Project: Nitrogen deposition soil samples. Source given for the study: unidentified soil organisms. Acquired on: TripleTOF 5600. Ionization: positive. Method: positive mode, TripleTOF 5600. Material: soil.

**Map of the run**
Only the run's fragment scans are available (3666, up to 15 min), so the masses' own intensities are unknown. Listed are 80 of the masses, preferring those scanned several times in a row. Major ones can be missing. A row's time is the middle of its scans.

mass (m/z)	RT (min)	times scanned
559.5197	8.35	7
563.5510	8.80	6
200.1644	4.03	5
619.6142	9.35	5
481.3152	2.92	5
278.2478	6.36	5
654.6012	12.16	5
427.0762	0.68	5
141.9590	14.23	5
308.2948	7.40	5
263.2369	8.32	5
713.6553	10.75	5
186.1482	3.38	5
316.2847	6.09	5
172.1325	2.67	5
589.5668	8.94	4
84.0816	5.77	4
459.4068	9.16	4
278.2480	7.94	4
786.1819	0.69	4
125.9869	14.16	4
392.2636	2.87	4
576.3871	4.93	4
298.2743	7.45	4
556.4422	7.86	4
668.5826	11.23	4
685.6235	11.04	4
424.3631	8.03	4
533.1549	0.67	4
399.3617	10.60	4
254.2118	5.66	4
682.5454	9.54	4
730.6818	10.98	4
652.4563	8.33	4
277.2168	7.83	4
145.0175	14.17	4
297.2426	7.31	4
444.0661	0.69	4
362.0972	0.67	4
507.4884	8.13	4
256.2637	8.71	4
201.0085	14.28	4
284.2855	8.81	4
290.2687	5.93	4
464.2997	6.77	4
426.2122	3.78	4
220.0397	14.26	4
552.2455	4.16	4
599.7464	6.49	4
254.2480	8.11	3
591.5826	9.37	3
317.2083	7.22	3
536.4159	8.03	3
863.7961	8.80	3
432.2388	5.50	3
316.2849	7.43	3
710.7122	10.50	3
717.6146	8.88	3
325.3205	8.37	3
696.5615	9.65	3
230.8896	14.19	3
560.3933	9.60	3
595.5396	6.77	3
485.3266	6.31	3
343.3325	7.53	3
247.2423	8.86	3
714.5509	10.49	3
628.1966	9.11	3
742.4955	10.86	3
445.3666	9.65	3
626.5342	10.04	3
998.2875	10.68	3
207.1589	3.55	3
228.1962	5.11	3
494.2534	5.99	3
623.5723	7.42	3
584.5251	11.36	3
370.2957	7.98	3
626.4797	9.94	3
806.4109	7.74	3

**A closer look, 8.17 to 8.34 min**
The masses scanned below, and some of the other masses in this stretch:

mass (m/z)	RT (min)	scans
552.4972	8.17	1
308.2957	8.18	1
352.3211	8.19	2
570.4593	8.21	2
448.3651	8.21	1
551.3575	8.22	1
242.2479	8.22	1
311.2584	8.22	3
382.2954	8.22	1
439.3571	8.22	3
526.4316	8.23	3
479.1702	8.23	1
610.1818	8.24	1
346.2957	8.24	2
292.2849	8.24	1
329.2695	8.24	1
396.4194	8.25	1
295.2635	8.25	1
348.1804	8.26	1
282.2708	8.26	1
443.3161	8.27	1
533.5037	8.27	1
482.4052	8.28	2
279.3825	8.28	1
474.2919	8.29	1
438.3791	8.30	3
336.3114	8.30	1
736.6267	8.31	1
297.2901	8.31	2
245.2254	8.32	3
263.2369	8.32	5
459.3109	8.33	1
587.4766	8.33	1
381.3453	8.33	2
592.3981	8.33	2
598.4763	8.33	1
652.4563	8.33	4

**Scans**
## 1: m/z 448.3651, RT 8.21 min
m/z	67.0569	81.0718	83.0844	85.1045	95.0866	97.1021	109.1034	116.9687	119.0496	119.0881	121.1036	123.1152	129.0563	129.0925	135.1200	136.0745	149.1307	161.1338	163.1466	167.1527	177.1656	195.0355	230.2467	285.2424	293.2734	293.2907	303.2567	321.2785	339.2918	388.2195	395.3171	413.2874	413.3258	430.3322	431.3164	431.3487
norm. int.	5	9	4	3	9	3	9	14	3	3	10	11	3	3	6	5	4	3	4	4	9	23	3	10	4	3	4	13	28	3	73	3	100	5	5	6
Ion C24H50NO6+, likely [M+NH4]+ of C24H46O6; structure open. A better scan would help confirm this. Estimated probability 0.83.
Assigned peaks:
- m/z 95.0866 C7H11+
- m/z 285.2424 C17H33O3+ (loss of C7H17NO3)
- m/z 321.2785 C21H37O2+
- m/z 339.2918 C21H39O3+
- m/z 395.3171 C24H43O4+ (loss of 2 H2O + NH3)
- m/z 413.3258 C24H45O5+ (loss of H2O + NH3)

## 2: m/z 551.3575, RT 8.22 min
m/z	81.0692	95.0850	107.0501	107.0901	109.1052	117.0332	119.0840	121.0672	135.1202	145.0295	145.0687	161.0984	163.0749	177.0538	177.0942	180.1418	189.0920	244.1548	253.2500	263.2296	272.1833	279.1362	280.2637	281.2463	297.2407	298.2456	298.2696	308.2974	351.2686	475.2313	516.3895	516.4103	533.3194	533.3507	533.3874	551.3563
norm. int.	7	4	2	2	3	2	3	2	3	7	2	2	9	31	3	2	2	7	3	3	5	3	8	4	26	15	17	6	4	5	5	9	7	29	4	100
By mass alone: 107.0501 C7H7O+, 95.0850 C7H11+.

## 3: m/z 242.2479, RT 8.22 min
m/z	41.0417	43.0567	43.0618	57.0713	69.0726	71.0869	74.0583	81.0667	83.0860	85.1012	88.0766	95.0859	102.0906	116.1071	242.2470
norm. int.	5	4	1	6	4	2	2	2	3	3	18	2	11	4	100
Tentatively Pentadecanamide, CCCCCCCCCCCCCCC(N)=O or a related isomer (C15H31NO, [M+H]+). Estimated probability 0.52. Class: Fatty Acyls.
Assigned peaks:
- m/z 83.0860 C6H11+ (loss of C9H21NO)
- m/z 85.1012 C6H13+ (loss of C9H19NO)
- m/z 88.0766 C4H10NO+ (loss of C11H22)
- m/z 95.0859 C7H11+
- m/z 102.0906 C5H12NO+ (loss of C10H20)
- m/z 116.1071 C6H14NO+ (loss of C9H18)
- m/z 242.2470 C15H32NO+ precursor
Structure candidates for C15H31NO [M+H]+, most likely first:
- Pentadecanamide, CCCCCCCCCCCCCCC(N)=O: 29%
- none of these: 71%

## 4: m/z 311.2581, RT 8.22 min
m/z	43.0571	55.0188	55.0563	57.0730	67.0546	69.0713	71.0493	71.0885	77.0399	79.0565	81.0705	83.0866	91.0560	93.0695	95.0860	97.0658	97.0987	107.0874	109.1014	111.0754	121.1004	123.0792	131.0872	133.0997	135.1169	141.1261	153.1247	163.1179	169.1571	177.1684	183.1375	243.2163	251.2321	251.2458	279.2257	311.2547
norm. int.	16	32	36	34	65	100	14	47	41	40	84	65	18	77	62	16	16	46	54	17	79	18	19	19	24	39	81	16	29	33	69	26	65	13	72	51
Composition C19H35O3+; not identified further.

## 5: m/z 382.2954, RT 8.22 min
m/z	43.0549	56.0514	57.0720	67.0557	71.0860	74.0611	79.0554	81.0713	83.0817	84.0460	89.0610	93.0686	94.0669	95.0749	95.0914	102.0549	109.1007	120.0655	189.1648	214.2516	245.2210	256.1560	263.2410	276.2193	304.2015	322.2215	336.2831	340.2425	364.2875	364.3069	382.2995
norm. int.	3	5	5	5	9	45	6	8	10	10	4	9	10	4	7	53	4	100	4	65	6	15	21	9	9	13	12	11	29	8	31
Composition C22H40NO4+; not identified further. Estimated probability 0.99.
Assigned peaks:
- m/z 71.0860 C5H11+
- m/z 74.0611 C3H8NO+
- m/z 79.0554 C6H7+
- m/z 93.0686 C7H9+
- m/z 102.0549 C4H8NO2+
- m/z 109.1007 C8H13+
- m/z 120.0655 C4H10NO3+
- m/z 214.2516 C14H32N+ (loss of C8H8O4)
- m/z 256.1560 C13H22NO4+ (loss of C9H18)
- m/z 382.2995 C22H40NO4+ precursor

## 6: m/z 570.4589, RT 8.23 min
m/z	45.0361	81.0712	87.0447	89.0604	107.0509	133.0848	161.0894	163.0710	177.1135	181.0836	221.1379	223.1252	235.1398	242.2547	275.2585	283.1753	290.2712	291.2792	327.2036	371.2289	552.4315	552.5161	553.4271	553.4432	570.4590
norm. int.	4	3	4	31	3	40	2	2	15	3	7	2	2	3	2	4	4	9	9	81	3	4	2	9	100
Ion C29H64NO9+, likely [M+NH4]+ of C29H60O9; structure open. Estimated probability 0.86.
Assigned peaks:
- m/z 87.0447 C4H7O2+
- m/z 89.0604 C4H9O2+
- m/z 133.0848 C6H13O3+
- m/z 177.1135 C8H17O4+
- m/z 221.1379 C10H21O5+
- m/z 283.1753 C12H27O7+
- m/z 290.2712 C16H36NO3+
- m/z 327.2036 C14H31O8+
- m/z 371.2289 C16H35O9+ (loss of C13H29N)
- m/z 570.4590 C29H64NO9+ precursor
Structure candidates for C29H60O9 [M+NH4]+, most likely first:
- CCCCCCCCCCCC(C)OCCOCCOCCOCCOCCOCCOCCOCCO: 42%
- CCCCCCCCCCCCCOCCOCCOCCOCCOCCOCCOCCOCCO: 4%
- CCCCCCCCCCC(CC)OCCOCCOCCOCCOCCOCCOCCOCCO (in silico): 3%
- none of these: 51%

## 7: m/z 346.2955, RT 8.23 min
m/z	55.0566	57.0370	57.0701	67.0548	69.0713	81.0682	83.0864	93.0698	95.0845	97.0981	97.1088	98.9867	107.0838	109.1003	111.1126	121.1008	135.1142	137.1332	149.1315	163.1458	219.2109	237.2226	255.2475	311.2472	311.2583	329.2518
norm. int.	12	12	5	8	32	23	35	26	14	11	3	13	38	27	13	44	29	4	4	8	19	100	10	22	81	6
Ion C19H40NO4+, likely [M+NH4]+ of C19H36O4; structure open. Estimated probability 0.95. Class: Glycerolipids.
Assigned peaks:
- m/z 57.0701 C4H9+
- m/z 67.0548 C5H7+
- m/z 83.0864 C6H11+
- m/z 93.0698 C7H9+
- m/z 95.0845 C7H11+
- m/z 109.1003 C8H13+
- m/z 121.1008 C9H13+
- m/z 219.2109 C16H27+
- m/z 237.2226 C16H29O+
- m/z 311.2583 C19H35O3+ (loss of H2O + NH3)

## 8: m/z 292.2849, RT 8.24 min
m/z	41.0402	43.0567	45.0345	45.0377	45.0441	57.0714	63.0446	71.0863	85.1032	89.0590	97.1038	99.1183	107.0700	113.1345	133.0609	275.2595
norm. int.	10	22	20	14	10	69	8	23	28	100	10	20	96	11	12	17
Ion C16H38NO3+, likely [M+NH4]+ of C16H34O3; structure open. Estimated probability 0.96.
Assigned peaks:
- m/z 45.0345 C2H5O+
- m/z 63.0446 C2H7O2+
- m/z 71.0863 C5H11+
- m/z 107.0700 C4H11O3+ (loss of C12H27N)
- m/z 275.2595 C16H35O3+ (loss of NH3)
Structure candidates for C16H34O3 [M+NH4]+, most likely first:
- 2-(2-dodecoxyethoxy)ethanol, CCCCCCCCCCCCOCCOCCO: 41%
- none of these: 59%

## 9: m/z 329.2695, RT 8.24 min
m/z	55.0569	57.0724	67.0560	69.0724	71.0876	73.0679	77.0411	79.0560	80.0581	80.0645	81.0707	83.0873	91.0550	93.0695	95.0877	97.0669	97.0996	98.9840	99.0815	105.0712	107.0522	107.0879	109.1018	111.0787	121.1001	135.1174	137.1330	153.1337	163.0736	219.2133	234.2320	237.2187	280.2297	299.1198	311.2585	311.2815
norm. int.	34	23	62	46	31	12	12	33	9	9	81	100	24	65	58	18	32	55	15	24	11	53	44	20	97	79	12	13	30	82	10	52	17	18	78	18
Comes out with scan 7, and together they fit one molecule, C19H36O4, as [M+NH4]+ there and [M+H]+ here. The ion is then C19H37O4+.

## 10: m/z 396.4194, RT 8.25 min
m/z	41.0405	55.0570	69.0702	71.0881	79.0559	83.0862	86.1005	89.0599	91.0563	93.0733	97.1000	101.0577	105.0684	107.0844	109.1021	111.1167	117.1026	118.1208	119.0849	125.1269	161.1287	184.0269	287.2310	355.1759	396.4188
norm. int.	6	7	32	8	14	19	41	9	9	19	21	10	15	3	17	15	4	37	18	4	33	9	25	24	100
By mass alone: 117.1026 C5H13N2O+, 111.1167 C8H15+, 109.1021 C8H13+, 97.1000 C7H13+, 89.0599 C4H9O2+, 83.0862 C6H11+, 69.0702 C5H9+. Often a marker: 89.0599 (polyethylene glycol unit); isomers are possible.

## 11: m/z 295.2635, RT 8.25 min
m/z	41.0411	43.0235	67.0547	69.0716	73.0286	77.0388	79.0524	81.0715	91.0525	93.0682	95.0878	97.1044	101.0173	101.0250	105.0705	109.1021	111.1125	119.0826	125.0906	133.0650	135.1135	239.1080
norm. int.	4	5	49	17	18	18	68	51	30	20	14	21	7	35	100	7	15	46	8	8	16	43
Ion C19H35O2+, likely [M+H]+ of C19H34O2; structure open. Some main peaks are unassigned, so the spectrum may be mixed.

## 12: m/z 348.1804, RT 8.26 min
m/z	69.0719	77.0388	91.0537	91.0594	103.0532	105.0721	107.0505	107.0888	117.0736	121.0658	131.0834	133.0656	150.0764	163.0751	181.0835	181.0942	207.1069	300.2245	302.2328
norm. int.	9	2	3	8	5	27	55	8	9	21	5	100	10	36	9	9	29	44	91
Composition C19H26NO5+; not identified further. A better scan would help confirm this.

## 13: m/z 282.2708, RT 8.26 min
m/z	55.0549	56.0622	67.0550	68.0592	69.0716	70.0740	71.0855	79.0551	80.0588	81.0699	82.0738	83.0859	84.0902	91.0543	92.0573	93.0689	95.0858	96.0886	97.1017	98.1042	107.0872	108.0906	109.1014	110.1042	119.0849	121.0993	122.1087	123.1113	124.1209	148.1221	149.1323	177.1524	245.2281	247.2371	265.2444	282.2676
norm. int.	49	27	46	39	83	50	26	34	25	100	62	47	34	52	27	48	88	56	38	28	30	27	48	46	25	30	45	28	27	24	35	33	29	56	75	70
Ion formula probably C18H34NO+. What was isolated is the M+2 isotope of that ion.

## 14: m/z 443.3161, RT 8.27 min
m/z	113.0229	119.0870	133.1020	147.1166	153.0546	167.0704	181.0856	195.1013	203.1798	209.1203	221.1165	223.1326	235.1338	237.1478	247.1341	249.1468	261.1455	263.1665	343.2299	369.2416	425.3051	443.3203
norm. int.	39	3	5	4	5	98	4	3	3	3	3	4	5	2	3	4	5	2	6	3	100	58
Precursor loses H2O to 425.3051. Formula candidates: C28H43O4+, score 0.81; C22H44N4O3P+, score 0.16. Assuming C28H43O4+: assigned ions: 425.3051 C28H41O3+, 235.1338 C14H19O3+, 223.1326 C13H19O3+, 181.0856 C10H13O3+, 167.0704 C9H11O3+, 153.0546 C8H9O3+, 147.1166 C11H15+, 133.1020 C10H13+, 113.0229 C5H5O3+.

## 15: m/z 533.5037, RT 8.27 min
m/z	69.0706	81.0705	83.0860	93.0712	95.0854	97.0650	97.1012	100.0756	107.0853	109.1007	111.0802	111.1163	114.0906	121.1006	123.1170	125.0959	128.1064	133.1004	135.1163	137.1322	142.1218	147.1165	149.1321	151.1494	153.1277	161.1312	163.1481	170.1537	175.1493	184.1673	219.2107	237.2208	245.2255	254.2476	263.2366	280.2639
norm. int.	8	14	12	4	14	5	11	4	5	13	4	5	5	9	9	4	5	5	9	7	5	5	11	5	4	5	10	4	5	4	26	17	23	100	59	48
Formula candidates: C34H65N2O2+, score 0.60. Assuming C34H65N2O2+: assigned ions: 280.2639 C18H34NO+, 263.2366 C18H31O+, 254.2476 C16H32NO+, 245.2255 C18H29+, 237.2208 C16H29O+, 219.2107 C16H27+, 175.1493 C13H19+, 163.1481 C12H19+, 161.1312 C12H17+, 149.1321 C11H17+, 147.1165 C11H15+, 142.1218 C8H16NO+, 137.1322 C10H17+, 135.1163 C10H15+, 133.1004 C10H13+, 128.1064 C7H14NO+, 125.0959 C8H13O+, 123.1170 C9H15+, 121.1006 C9H13+, 114.0906 C6H12NO+, 111.1163 C8H15+, 111.0802 C7H11O+, 109.1007 C8H13+, 107.0853 C8H11+, 100.0756 C5H10NO+, 97.1012 C7H13+, 97.0650 C6H9O+, 95.0854 C7H11+, 83.0860 C6H11+, 81.0705 C6H9+, 69.0706 C5H9+.

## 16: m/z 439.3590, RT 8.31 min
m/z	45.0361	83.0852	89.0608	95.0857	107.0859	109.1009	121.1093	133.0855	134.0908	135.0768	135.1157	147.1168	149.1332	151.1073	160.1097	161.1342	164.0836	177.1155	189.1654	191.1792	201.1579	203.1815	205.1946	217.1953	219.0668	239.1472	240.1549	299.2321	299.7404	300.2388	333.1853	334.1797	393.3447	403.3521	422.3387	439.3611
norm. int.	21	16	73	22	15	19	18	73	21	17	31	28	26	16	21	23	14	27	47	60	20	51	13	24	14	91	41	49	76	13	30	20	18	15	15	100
By mass alone: 151.1073 C5H15N2O3+, 149.1332 C11H17+, 147.1168 C11H15+, 109.1009 C8H13+, 107.0859 C8H11+, 95.0857 C7H11+, 89.0608 C4H9O2+, 83.0852 C6H11+. Often a marker: 89.0608 (polyethylene glycol unit); isomers are possible.

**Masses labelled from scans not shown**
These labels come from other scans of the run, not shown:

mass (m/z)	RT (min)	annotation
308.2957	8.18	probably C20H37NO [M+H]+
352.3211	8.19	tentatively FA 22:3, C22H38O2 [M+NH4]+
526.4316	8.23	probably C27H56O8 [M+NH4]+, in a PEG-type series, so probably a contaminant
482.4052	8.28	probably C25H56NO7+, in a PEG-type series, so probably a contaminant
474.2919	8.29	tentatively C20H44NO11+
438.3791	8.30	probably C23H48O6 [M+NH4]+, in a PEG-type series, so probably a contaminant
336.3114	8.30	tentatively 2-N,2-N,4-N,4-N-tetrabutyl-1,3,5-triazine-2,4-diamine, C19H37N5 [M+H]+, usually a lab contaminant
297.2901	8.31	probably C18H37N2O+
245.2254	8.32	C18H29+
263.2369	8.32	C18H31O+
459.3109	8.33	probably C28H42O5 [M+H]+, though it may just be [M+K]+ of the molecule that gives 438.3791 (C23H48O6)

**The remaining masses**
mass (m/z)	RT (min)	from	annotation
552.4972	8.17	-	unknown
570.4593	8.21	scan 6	probably C29H60O9 [M+NH4]+, in a PEG-type series, so probably a contaminant
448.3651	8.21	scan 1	probably C24H46O6 [M+NH4]+
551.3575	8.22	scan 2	unknown
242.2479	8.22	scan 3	tentatively Pentadecanamide or an isomer, C15H31NO [M+H]+
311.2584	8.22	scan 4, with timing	probably [M+H-H2O]+ of the molecule that gives 346.2957 (C19H36O4)
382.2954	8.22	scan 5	C22H40NO4+
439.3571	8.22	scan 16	unknown
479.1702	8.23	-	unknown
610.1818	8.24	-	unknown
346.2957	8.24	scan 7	probably C19H36O4 [M+NH4]+
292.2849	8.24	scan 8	probably C16H34O3 [M+NH4]+
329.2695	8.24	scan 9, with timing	probably [M+H]+ of the molecule that gives 346.2957 (C19H36O4)
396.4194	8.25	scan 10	unknown
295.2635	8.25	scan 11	probably C19H34O2 [M+H]+ (the spectrum may be mixed)
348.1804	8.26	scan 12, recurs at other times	probably C19H26NO5+ (perhaps background, or a peak's tail)
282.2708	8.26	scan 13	perhaps an isotope peak of C18H34NO+
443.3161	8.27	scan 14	unknown
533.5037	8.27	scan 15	unknown
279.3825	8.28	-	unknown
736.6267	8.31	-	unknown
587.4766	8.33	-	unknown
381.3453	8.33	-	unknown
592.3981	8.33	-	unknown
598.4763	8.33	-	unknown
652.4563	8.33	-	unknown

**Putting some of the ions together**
- At 8.24 min, 3 masses probably come from one molecule, C19H36O4: 346.2957 [M+NH4]+, 329.2695 [M+H]+ and 311.2584 [M+H-H2O]+.